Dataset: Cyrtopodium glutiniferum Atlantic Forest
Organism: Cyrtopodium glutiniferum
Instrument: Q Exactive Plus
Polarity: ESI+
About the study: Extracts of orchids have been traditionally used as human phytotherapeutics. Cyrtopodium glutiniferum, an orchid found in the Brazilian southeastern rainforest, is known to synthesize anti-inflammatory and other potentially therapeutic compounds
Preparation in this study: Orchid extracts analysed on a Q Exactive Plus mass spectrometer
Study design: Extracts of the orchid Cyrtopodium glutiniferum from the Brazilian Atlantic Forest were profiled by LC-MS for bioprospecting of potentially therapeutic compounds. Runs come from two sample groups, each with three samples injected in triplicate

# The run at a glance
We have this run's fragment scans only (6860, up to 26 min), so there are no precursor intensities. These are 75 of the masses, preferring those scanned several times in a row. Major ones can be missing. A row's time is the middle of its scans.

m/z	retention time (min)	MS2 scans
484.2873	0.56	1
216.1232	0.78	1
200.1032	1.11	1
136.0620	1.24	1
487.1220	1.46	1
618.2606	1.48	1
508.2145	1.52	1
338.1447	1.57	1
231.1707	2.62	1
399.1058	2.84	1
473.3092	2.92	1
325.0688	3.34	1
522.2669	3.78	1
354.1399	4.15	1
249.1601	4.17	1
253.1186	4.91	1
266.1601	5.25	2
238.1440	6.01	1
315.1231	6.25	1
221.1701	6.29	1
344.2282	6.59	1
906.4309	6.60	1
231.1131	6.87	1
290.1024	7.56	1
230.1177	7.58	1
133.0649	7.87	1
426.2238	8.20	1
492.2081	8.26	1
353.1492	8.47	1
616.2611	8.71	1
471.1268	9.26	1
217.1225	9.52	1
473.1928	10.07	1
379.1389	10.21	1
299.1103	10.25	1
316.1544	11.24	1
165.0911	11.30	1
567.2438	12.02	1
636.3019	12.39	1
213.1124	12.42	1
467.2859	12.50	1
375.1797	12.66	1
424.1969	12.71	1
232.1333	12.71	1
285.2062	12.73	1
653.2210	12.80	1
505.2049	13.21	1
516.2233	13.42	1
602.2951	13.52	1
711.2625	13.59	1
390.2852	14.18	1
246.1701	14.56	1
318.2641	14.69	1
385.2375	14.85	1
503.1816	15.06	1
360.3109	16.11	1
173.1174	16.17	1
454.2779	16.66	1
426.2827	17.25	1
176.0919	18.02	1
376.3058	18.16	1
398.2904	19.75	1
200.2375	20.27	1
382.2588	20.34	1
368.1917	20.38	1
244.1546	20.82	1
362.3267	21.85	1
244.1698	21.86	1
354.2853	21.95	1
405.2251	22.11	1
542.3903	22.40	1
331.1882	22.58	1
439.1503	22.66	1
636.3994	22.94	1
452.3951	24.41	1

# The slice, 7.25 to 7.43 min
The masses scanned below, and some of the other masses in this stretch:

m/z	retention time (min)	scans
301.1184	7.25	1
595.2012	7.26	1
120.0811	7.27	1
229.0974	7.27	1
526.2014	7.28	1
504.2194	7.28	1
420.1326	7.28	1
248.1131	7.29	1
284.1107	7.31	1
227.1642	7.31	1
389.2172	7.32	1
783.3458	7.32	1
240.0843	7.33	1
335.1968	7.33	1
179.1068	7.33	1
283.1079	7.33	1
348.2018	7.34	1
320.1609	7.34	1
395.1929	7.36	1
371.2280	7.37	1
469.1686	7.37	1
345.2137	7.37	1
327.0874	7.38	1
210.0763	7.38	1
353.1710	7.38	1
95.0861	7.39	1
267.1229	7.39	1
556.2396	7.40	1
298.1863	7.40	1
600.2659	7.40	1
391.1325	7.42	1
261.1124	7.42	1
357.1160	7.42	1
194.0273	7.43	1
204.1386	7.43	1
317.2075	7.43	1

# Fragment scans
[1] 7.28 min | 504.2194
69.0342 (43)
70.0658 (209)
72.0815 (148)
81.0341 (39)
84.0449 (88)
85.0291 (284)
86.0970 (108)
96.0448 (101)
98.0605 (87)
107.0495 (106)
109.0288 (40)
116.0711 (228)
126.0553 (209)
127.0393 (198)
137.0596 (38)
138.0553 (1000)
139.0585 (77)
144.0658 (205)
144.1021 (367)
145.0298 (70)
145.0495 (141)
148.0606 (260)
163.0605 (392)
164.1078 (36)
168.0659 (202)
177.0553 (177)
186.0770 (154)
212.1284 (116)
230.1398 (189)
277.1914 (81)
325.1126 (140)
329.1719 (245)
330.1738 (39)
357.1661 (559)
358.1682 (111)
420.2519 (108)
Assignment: C21H34N3O11+; most likely C21H33N3O11 as [M+H]+. No structure assigned. Class: Carboxylic acids and derivatives.
Structure candidates for C21H33N3O11 [M+H]+, most likely first:
- CC(=O)NC1C2OCC(O2)C(O)C1OC(C)C(=O)NC(C(=O)NC(CCC(=O)O)C(=O)O)C(C)C (in silico) (14%)
- other (86%)
Peaks:
- m/z 357.1661 C16H25N2O7+
- m/z 329.1719 C15H25N2O6+
- m/z 277.1914 C16H25N2O2+
- m/z 230.1398 C11H20NO4+
- m/z 212.1284 C11H18NO3+
- m/z 186.0770 C8H12NO4+
- m/z 177.0553 C10H9O3+
- m/z 168.0659 C8H10NO3+
- m/z 163.0605 C6H11O5+
- m/z 148.0606 C5H10NO4+
- m/z 145.0495 C6H9O4+
- m/z 145.0298 C9H5O2+
- m/z 144.1021 C7H14NO2+
- m/z 144.0658 C6H10NO3+
- m/z 138.0553 C7H8NO2+
- m/z 127.0393 C6H7O3+
- m/z 126.0553 C6H8NO2+
- m/z 116.0711 C5H10NO2+
- m/z 109.0288 C6H5O2+
- m/z 107.0495 C7H7O+
- m/z 98.0605 C5H8NO+
- m/z 96.0448 C5H6NO+
- m/z 86.0970 C5H12N+
- m/z 85.0291 C4H5O2+
- m/z 84.0449 C4H6NO+
- m/z 72.0815 C4H10N+
- m/z 70.0658 C4H8N+
- m/z 69.0342 C4H5O+

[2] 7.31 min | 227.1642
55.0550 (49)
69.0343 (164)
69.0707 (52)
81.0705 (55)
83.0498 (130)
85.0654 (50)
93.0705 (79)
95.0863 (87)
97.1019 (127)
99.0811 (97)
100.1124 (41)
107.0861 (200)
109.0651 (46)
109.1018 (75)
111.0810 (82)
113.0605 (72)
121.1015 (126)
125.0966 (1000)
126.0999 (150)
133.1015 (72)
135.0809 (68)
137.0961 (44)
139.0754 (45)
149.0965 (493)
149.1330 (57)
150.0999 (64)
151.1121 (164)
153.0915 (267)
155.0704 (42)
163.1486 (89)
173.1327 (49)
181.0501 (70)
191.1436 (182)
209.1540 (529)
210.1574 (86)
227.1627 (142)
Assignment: The ion is C13H23O3+.
Peaks:
- m/z 227.1627 precursor
- m/z 209.1540 C13H21O2+
- m/z 191.1436 C13H19O+
- m/z 173.1327 C13H17+
- m/z 163.1486 C12H19+
- m/z 155.0704 C8H11O3+
- m/z 153.0915 C9H13O2+
- m/z 151.1121 C10H15O+
- m/z 149.1330 C11H17+
- m/z 149.0965 C10H13O+
- m/z 139.0754 C8H11O2+
- m/z 137.0961 C9H13O+
- m/z 133.1015 C10H13+
- m/z 125.0966 C8H13O+
- m/z 121.1015 C9H13+
- m/z 113.0605 C6H9O2+
- m/z 111.0810 C7H11O+
- m/z 109.1018 C8H13+
- m/z 109.0651 C7H9O+
- m/z 107.0861 C8H11+
- m/z 99.0811 C6H11O+
- m/z 97.1019 C7H13+
- m/z 95.0863 C7H11+
- m/z 93.0705 C7H9+
- m/z 85.0654 C5H9O+
- m/z 83.0498 C5H7O+
- m/z 81.0705 C6H9+
- m/z 69.0707 C5H9+
- m/z 69.0343 C4H5O+
- m/z 55.0550 C4H7+

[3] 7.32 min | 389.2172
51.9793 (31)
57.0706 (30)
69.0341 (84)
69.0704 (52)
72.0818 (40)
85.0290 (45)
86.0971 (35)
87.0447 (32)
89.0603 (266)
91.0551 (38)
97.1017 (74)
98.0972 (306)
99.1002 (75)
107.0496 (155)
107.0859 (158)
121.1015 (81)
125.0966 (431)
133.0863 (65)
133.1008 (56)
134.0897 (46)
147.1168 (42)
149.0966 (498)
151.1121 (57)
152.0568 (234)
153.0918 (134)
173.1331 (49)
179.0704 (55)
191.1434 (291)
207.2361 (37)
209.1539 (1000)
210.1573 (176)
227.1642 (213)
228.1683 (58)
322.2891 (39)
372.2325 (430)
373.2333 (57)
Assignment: C19H33O8+; most likely C19H32O8 as [M+H]+. No structure assigned.
Peaks:
- m/z 227.1642 C13H23O3+
- m/z 209.1539 C13H21O2+
- m/z 191.1434 C13H19O+
- m/z 179.0704 C10H11O3+
- m/z 173.1331 C13H17+
- m/z 153.0918 C9H13O2+
- m/z 151.1121 C10H15O+
- m/z 149.0966 C10H13O+
- m/z 147.1168 C11H15+
- m/z 133.1008 C10H13+
- m/z 133.0863 C6H13O3+
- m/z 125.0966 C8H13O+
- m/z 121.1015 C9H13+
- m/z 107.0859 C8H11+
- m/z 107.0496 C7H7O+
- m/z 97.1017 C7H13+
- m/z 89.0603 C4H9O2+
- m/z 85.0290 C4H5O2+
- m/z 69.0704 C5H9+
- m/z 69.0341 C4H5O+

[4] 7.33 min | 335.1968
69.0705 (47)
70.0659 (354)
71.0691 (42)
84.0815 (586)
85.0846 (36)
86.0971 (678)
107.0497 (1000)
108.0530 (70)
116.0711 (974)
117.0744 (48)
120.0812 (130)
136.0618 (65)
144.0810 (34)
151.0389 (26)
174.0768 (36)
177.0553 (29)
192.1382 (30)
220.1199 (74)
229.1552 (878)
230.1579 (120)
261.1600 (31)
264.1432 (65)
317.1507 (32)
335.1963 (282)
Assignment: C18H27N2O4+; most likely C18H26N2O4 as [M+H]+. No structure assigned. Class: Carboxylic acids and derivatives.
Peaks:
- m/z 335.1963 precursor
- m/z 229.1552 C11H21N2O3+
- m/z 136.0618 C4H10NO4+
- m/z 120.0812 C8H10N+
- m/z 116.0711 C5H10NO2+
- m/z 107.0497 C7H7O+
- m/z 86.0971 C5H12N+
- m/z 84.0815 C5H10N+
- m/z 70.0659 C4H8N+
- m/z 69.0705 C5H9+

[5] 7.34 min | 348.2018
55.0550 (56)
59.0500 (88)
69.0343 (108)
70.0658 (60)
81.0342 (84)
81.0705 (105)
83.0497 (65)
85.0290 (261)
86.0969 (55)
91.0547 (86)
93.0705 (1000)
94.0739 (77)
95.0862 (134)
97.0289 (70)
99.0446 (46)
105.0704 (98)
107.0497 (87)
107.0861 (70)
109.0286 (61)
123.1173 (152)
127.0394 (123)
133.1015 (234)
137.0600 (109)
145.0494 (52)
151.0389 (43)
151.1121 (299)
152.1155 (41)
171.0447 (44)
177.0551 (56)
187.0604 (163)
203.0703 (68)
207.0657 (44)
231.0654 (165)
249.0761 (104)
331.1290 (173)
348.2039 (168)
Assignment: C16H30NO7+; most likely C16H26O7 as [M+NH4]+. No structure assigned. Class: Prenol lipids.
Peaks:
- m/z 348.2039 precursor
- m/z 187.0604 C8H11O5+
- m/z 177.0551 C10H9O3+
- m/z 171.0447 C11H7O2+
- m/z 151.1121 C10H15O+
- m/z 151.0389 C8H7O3+
- m/z 145.0494 C6H9O4+
- m/z 137.0600 C8H9O2+
- m/z 133.1015 C10H13+
- m/z 127.0394 C6H7O3+
- m/z 123.1173 C9H15+
- m/z 109.0286 C6H5O2+
- m/z 107.0861 C8H11+
- m/z 107.0497 C7H7O+
- m/z 105.0704 C8H9+
- m/z 99.0446 C5H7O2+
- m/z 97.0289 C5H5O2+
- m/z 95.0862 C7H11+
- m/z 93.0705 C7H9+
- m/z 91.0547 C7H7+
- m/z 85.0290 C4H5O2+
- m/z 83.0497 C5H7O+
- m/z 81.0705 C6H9+
- m/z 81.0342 C5H5O+
- m/z 69.0343 C4H5O+
- m/z 59.0500 C3H7O+
- m/z 55.0550 C4H7+

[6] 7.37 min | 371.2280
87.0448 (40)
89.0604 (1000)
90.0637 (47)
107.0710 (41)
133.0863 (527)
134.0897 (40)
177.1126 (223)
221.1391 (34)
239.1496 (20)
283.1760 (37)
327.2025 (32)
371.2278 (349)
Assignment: Best structure, with high confidence: Octaethylene glycol, OCCOCCOCCOCCOCCOCCOCCOCCO (C16H34O9, [M+H]+). Class: Organooxygen compounds.
Structure candidates for C16H34O9 [M+H]+, most likely first:
- Octaethylene glycol, OCCOCCOCCOCCOCCOCCOCCOCCO (92%)
- other (8%)
Peaks:
- m/z 371.2278 precursor
- m/z 177.1126 C8H17O4+ from *CCOCCOCCOCCO
- m/z 133.0863 C6H13O3+ from *CCOCCOCCO
- m/z 107.0710 C4H11O3+ from *OCCOCCO
- m/z 89.0604 C4H9O2+ from *CCOCCO
- m/z 87.0448 C4H7O2+

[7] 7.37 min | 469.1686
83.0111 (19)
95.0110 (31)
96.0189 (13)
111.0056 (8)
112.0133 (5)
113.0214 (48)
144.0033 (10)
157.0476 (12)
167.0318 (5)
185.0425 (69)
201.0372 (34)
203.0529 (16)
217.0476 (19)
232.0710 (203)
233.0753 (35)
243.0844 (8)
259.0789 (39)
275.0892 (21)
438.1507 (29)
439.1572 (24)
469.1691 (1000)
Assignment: [M+Na]+ of C20H30O11; a weak lead is COc1cc(C=CCO)cc(OC)c1OC(CO)COC1OC(CO)C(O)C(O)C1O or something close to it. Class: Organooxygen compounds.
Peaks:
- m/z 469.1691 precursor
- m/z 438.1507 C19H27NaO10+•
- m/z 275.0892 C13H16NaO5+
- m/z 232.0710 C11H13NaO4+•
- m/z 217.0476 C10H10NaO4+
- m/z 203.0529 C6H12NaO6+
- m/z 201.0372 C6H10NaO6+
- m/z 185.0425 C6H10NaO5+
- m/z 157.0476 C5H10NaO4+
- m/z 113.0214 C3H6NaO3+
- m/z 111.0056 C3H4NaO3+
- m/z 95.0110 C3H4NaO2+
- m/z 83.0111 C2H4NaO2+

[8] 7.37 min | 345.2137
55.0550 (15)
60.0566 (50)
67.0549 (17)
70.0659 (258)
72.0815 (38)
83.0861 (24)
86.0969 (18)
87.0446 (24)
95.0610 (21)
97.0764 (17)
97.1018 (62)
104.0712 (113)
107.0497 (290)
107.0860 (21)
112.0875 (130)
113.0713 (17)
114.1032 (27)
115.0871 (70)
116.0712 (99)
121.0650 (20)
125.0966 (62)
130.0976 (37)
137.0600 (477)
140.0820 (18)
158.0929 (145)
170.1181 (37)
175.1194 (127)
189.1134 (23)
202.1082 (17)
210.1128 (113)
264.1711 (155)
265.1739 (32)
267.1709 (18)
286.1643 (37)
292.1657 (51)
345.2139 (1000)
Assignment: C15H29N4O5+; most likely C15H28N4O5 as [M+H]+. No structure assigned.
Structure candidates for C15H28N4O5 [M+H]+, most likely first:
- N=C(N)NCCCC(NC(=O)CCCCCCCC(=O)O)C(=O)O (in silico) (21%)
- other (79%)
Peaks:
- m/z 345.2139 precursor
- m/z 264.1711 C14H22N3O2+
- m/z 210.1128 C11H16NO3+
- m/z 175.1194 C6H15N4O2+
- m/z 170.1181 C9H16NO2+
- m/z 158.0929 C6H12N3O2+
- m/z 137.0600 C8H9O2+
- m/z 130.0976 C5H12N3O+
- m/z 125.0966 C8H13O+
- m/z 121.0650 C8H9O+
- m/z 116.0712 C5H10NO2+
- m/z 115.0871 C5H11N2O+
- m/z 114.1032 C5H12N3+
- m/z 112.0875 C5H10N3+
- m/z 107.0860 C8H11+
- m/z 107.0497 C7H7O+
- m/z 104.0712 C4H10NO2+
- m/z 97.1018 C7H13+
- m/z 95.0610 C5H7N2+
- m/z 87.0446 C4H7O2+
- m/z 83.0861 C6H11+
- m/z 72.0815 C4H10N+
- m/z 70.0659 C4H8N+

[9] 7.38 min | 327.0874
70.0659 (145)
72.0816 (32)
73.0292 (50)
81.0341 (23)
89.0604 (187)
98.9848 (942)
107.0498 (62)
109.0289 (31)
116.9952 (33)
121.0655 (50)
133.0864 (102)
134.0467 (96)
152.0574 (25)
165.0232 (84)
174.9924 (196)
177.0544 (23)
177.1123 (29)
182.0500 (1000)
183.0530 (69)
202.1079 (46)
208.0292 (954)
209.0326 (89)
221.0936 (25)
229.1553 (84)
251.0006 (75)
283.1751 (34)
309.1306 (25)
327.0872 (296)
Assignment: Small ions: 134.0467 C5H4N5+, 133.0864 C6H13O3+, 121.0655 C8H9O+, 107.0498 C7H7O+, 89.0604 C4H9O2+, 70.0659 C4H8N+. Possible markers: 89.0604 (polyethylene glycol unit). Candidate ion formulas, none certain: C12H21KN2O4P+, score 0.09. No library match.

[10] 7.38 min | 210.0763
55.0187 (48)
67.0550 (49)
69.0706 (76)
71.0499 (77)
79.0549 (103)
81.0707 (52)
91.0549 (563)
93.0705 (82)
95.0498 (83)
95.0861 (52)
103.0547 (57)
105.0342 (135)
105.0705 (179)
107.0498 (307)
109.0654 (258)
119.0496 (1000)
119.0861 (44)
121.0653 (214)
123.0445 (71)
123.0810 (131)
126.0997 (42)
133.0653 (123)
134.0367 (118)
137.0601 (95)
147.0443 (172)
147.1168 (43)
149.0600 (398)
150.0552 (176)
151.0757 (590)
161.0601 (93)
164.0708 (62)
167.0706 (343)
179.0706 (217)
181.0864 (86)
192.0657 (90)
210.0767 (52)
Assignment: C10H12NO4+; most likely C10H11NO4 as [M+H]+. No structure assigned.
Peaks:
- m/z 210.0767 precursor
- m/z 192.0657 C10H10NO3+
- m/z 167.0706 C9H11O3+
- m/z 164.0708 C9H10NO2+
- m/z 151.0757 C9H11O2+
- m/z 150.0552 C8H8NO2+
- m/z 149.0600 C9H9O2+
- m/z 147.0443 C9H7O2+
- m/z 137.0601 C8H9O2+
- m/z 134.0367 C8H6O2+•
- m/z 133.0653 C9H9O+
- m/z 123.0810 C8H11O+
- m/z 123.0445 C7H7O2+
- m/z 121.0653 C8H9O+
- m/z 119.0861 C9H11+
- m/z 119.0496 C8H7O+
- m/z 109.0654 C7H9O+
- m/z 107.0498 C7H7O+
- m/z 105.0705 C8H9+
- m/z 105.0342 C7H5O+
- m/z 103.0547 C8H7+
- m/z 95.0861 C7H11+
- m/z 95.0498 C6H7O+
- m/z 93.0705 C7H9+
- m/z 91.0549 C7H7+
- m/z 81.0707 C6H9+
- m/z 79.0549 C6H7+
- m/z 71.0499 C4H7O+
- m/z 69.0706 C5H9+
- m/z 67.0550 C5H7+
- m/z 55.0187 C3H3O+

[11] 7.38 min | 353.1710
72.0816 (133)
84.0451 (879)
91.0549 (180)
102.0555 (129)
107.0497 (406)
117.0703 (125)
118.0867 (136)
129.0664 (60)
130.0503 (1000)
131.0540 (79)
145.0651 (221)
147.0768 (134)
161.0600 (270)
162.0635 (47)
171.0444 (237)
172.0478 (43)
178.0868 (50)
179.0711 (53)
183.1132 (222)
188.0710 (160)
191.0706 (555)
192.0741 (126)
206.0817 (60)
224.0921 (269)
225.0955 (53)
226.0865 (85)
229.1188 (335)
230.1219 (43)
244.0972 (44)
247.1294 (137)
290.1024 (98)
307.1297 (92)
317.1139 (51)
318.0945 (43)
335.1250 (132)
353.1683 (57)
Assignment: Best ion formula, uncertain: C17H25N2O6+.
Peaks:
- m/z 353.1683 precursor
- m/z 307.1297 C15H19N2O5+
- m/z 247.1294 C10H19N2O5+
- m/z 244.0972 C14H14NO3+
- m/z 229.1188 C10H17N2O4+
- m/z 226.0865 C14H12NO2+
- m/z 224.0921 C11H14NO4+
- m/z 206.0817 C11H12NO3+
- m/z 191.0706 C11H11O3+
- m/z 188.0710 C11H10NO2+
- m/z 183.1132 C9H15N2O2+
- m/z 179.0711 C10H11O3+
- m/z 178.0868 C10H12NO2+
- m/z 171.0444 C11H7O2+
- m/z 161.0600 C10H9O2+
- m/z 147.0768 C5H11N2O3+
- m/z 145.0651 C10H9O+
- m/z 130.0503 C5H8NO3+
- m/z 129.0664 C5H9N2O2+
- m/z 118.0867 C5H12NO2+
- m/z 117.0703 C9H9+
- m/z 107.0497 C7H7O+
- m/z 102.0555 C4H8NO2+
- m/z 91.0549 C7H7+
- m/z 84.0451 C4H6NO+
- m/z 72.0816 C4H10N+

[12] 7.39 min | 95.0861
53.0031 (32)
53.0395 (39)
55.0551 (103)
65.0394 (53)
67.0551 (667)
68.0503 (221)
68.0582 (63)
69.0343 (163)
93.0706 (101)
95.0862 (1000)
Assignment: Mass differences fit C2H4 to 67.0551. Small ions: 93.0706 C7H9+. Formula: undetermined. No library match.

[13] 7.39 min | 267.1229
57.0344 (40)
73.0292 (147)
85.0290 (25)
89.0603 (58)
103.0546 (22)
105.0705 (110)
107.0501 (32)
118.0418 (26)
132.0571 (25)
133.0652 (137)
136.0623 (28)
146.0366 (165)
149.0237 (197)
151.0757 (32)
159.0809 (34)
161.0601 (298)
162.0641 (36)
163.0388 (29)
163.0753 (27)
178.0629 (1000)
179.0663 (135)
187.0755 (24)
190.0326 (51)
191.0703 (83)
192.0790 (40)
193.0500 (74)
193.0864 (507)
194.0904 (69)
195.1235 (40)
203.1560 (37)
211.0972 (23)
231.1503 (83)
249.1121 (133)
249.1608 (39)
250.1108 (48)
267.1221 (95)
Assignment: The ion is C14H19O5+.
Peaks:
- m/z 267.1221 precursor
- m/z 193.0864 C11H13O3+
- m/z 193.0500 C10H9O4+
- m/z 191.0703 C11H11O3+
- m/z 178.0629 C10H10O3+•
- m/z 161.0601 C10H9O2+
- m/z 149.0237 C8H5O3+
- m/z 146.0366 C9H6O2+•
- m/z 133.0652 C9H9O+
- m/z 105.0705 C8H9+
- m/z 89.0603 C4H9O2+
- m/z 73.0292 C3H5O2+
- m/z 57.0344 C3H5O+

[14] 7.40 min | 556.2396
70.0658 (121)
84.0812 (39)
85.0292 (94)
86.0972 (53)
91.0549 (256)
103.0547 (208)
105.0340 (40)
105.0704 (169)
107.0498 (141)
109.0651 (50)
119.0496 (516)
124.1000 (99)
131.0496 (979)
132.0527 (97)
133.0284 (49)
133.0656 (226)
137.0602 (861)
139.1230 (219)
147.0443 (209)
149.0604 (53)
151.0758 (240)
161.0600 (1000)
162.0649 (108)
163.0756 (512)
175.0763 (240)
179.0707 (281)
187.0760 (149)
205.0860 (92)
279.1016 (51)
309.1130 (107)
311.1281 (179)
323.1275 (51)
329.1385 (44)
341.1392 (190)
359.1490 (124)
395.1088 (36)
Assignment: The ion is C26H38NO12+.
Peaks:
- m/z 205.0860 C12H13O3+
- m/z 187.0760 C12H11O2+
- m/z 179.0707 C10H11O3+
- m/z 175.0763 C11H11O2+
- m/z 163.0756 C10H11O2+
- m/z 161.0600 C10H9O2+
- m/z 151.0758 C9H11O2+
- m/z 149.0604 C9H9O2+
- m/z 147.0443 C9H7O2+
- m/z 137.0602 C8H9O2+
- m/z 133.0656 C9H9O+
- m/z 133.0284 C8H5O2+
- m/z 131.0496 C9H7O+
- m/z 119.0496 C8H7O+
- m/z 109.0651 C7H9O+
- m/z 107.0498 C7H7O+
- m/z 105.0704 C8H9+
- m/z 105.0340 C7H5O+
- m/z 103.0547 C8H7+
- m/z 91.0549 C7H7+
- m/z 85.0292 C4H5O2+

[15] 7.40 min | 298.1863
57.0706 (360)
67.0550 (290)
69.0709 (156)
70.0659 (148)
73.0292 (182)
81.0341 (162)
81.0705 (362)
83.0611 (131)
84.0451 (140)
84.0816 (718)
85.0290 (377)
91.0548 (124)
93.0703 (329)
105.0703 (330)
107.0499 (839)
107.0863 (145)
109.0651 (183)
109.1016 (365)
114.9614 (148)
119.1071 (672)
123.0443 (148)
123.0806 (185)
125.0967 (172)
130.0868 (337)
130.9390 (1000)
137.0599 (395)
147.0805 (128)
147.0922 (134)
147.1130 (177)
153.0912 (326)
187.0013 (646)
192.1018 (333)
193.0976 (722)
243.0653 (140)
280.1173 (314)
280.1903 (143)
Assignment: Small ions: 147.1130 C6H15N2O2+, 147.0922 C9H11N2+, 119.1071 C6H15O2+, 93.0703 C7H9+, 91.0548 C7H7+, 85.0290 C4H5O2+, 84.0816 C5H10N+, 84.0451 C4H6NO+, 83.0611 C4H7N2+, 81.0705 C6H9+, 81.0341 C5H5O+, 73.0292 C3H5O2+, 70.0659 C4H8N+, 57.0706 C4H9+. Possible markers: 84.0816 (lysine or pipecolate immonium). Formula: undetermined. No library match.

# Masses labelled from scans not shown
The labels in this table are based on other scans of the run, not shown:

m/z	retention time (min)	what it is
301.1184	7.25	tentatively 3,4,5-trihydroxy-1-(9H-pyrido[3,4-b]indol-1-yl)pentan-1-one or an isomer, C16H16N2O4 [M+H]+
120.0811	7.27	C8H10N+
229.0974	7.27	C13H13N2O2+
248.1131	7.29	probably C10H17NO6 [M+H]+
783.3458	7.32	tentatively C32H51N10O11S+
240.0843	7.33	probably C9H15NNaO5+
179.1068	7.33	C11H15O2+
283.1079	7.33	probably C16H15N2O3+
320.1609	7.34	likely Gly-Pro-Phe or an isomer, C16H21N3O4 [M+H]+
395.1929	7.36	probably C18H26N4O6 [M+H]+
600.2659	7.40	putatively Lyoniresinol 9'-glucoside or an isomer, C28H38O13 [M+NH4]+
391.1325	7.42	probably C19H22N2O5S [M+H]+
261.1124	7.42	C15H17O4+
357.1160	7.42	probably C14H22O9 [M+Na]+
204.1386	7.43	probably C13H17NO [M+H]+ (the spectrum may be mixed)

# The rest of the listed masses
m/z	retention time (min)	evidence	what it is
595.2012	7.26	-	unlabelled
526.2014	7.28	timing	probably [M+Na]+ of the molecule that gives 504.2194 (C21H33N3O11)
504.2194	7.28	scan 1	probably C21H33N3O11 [M+H]+
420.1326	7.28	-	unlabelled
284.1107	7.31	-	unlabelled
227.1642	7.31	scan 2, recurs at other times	C13H23O3+ (perhaps background, or a peak's tail)
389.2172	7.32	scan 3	probably C19H32O8 [M+H]+
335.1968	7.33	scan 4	probably C18H26N2O4 [M+H]+
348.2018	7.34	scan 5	probably C16H26O7 [M+NH4]+
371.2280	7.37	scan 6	Octaethylene glycol, C16H34O9 [M+H]+, usually a lab contaminant
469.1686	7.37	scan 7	tentatively COc1cc(C=CCO)cc(OC)c1OC(CO)COC1OC(CO)C(O)C(O)C1O or an isomer, C20H30O11 [M+Na]+
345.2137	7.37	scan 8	probably C15H28N4O5 [M+H]+
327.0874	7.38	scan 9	unlabelled
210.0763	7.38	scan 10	probably C10H11NO4 [M+H]+
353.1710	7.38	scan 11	tentatively C17H25N2O6+
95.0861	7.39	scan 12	unlabelled
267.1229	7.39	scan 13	C14H19O5+
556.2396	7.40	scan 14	C26H38NO12+
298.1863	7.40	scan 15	unlabelled
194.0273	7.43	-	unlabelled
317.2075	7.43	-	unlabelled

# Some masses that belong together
- At 7.28 min, 2 masses probably come from one molecule, C21H33N3O11: 504.2194 [M+H]+ and 526.2014 [M+Na]+.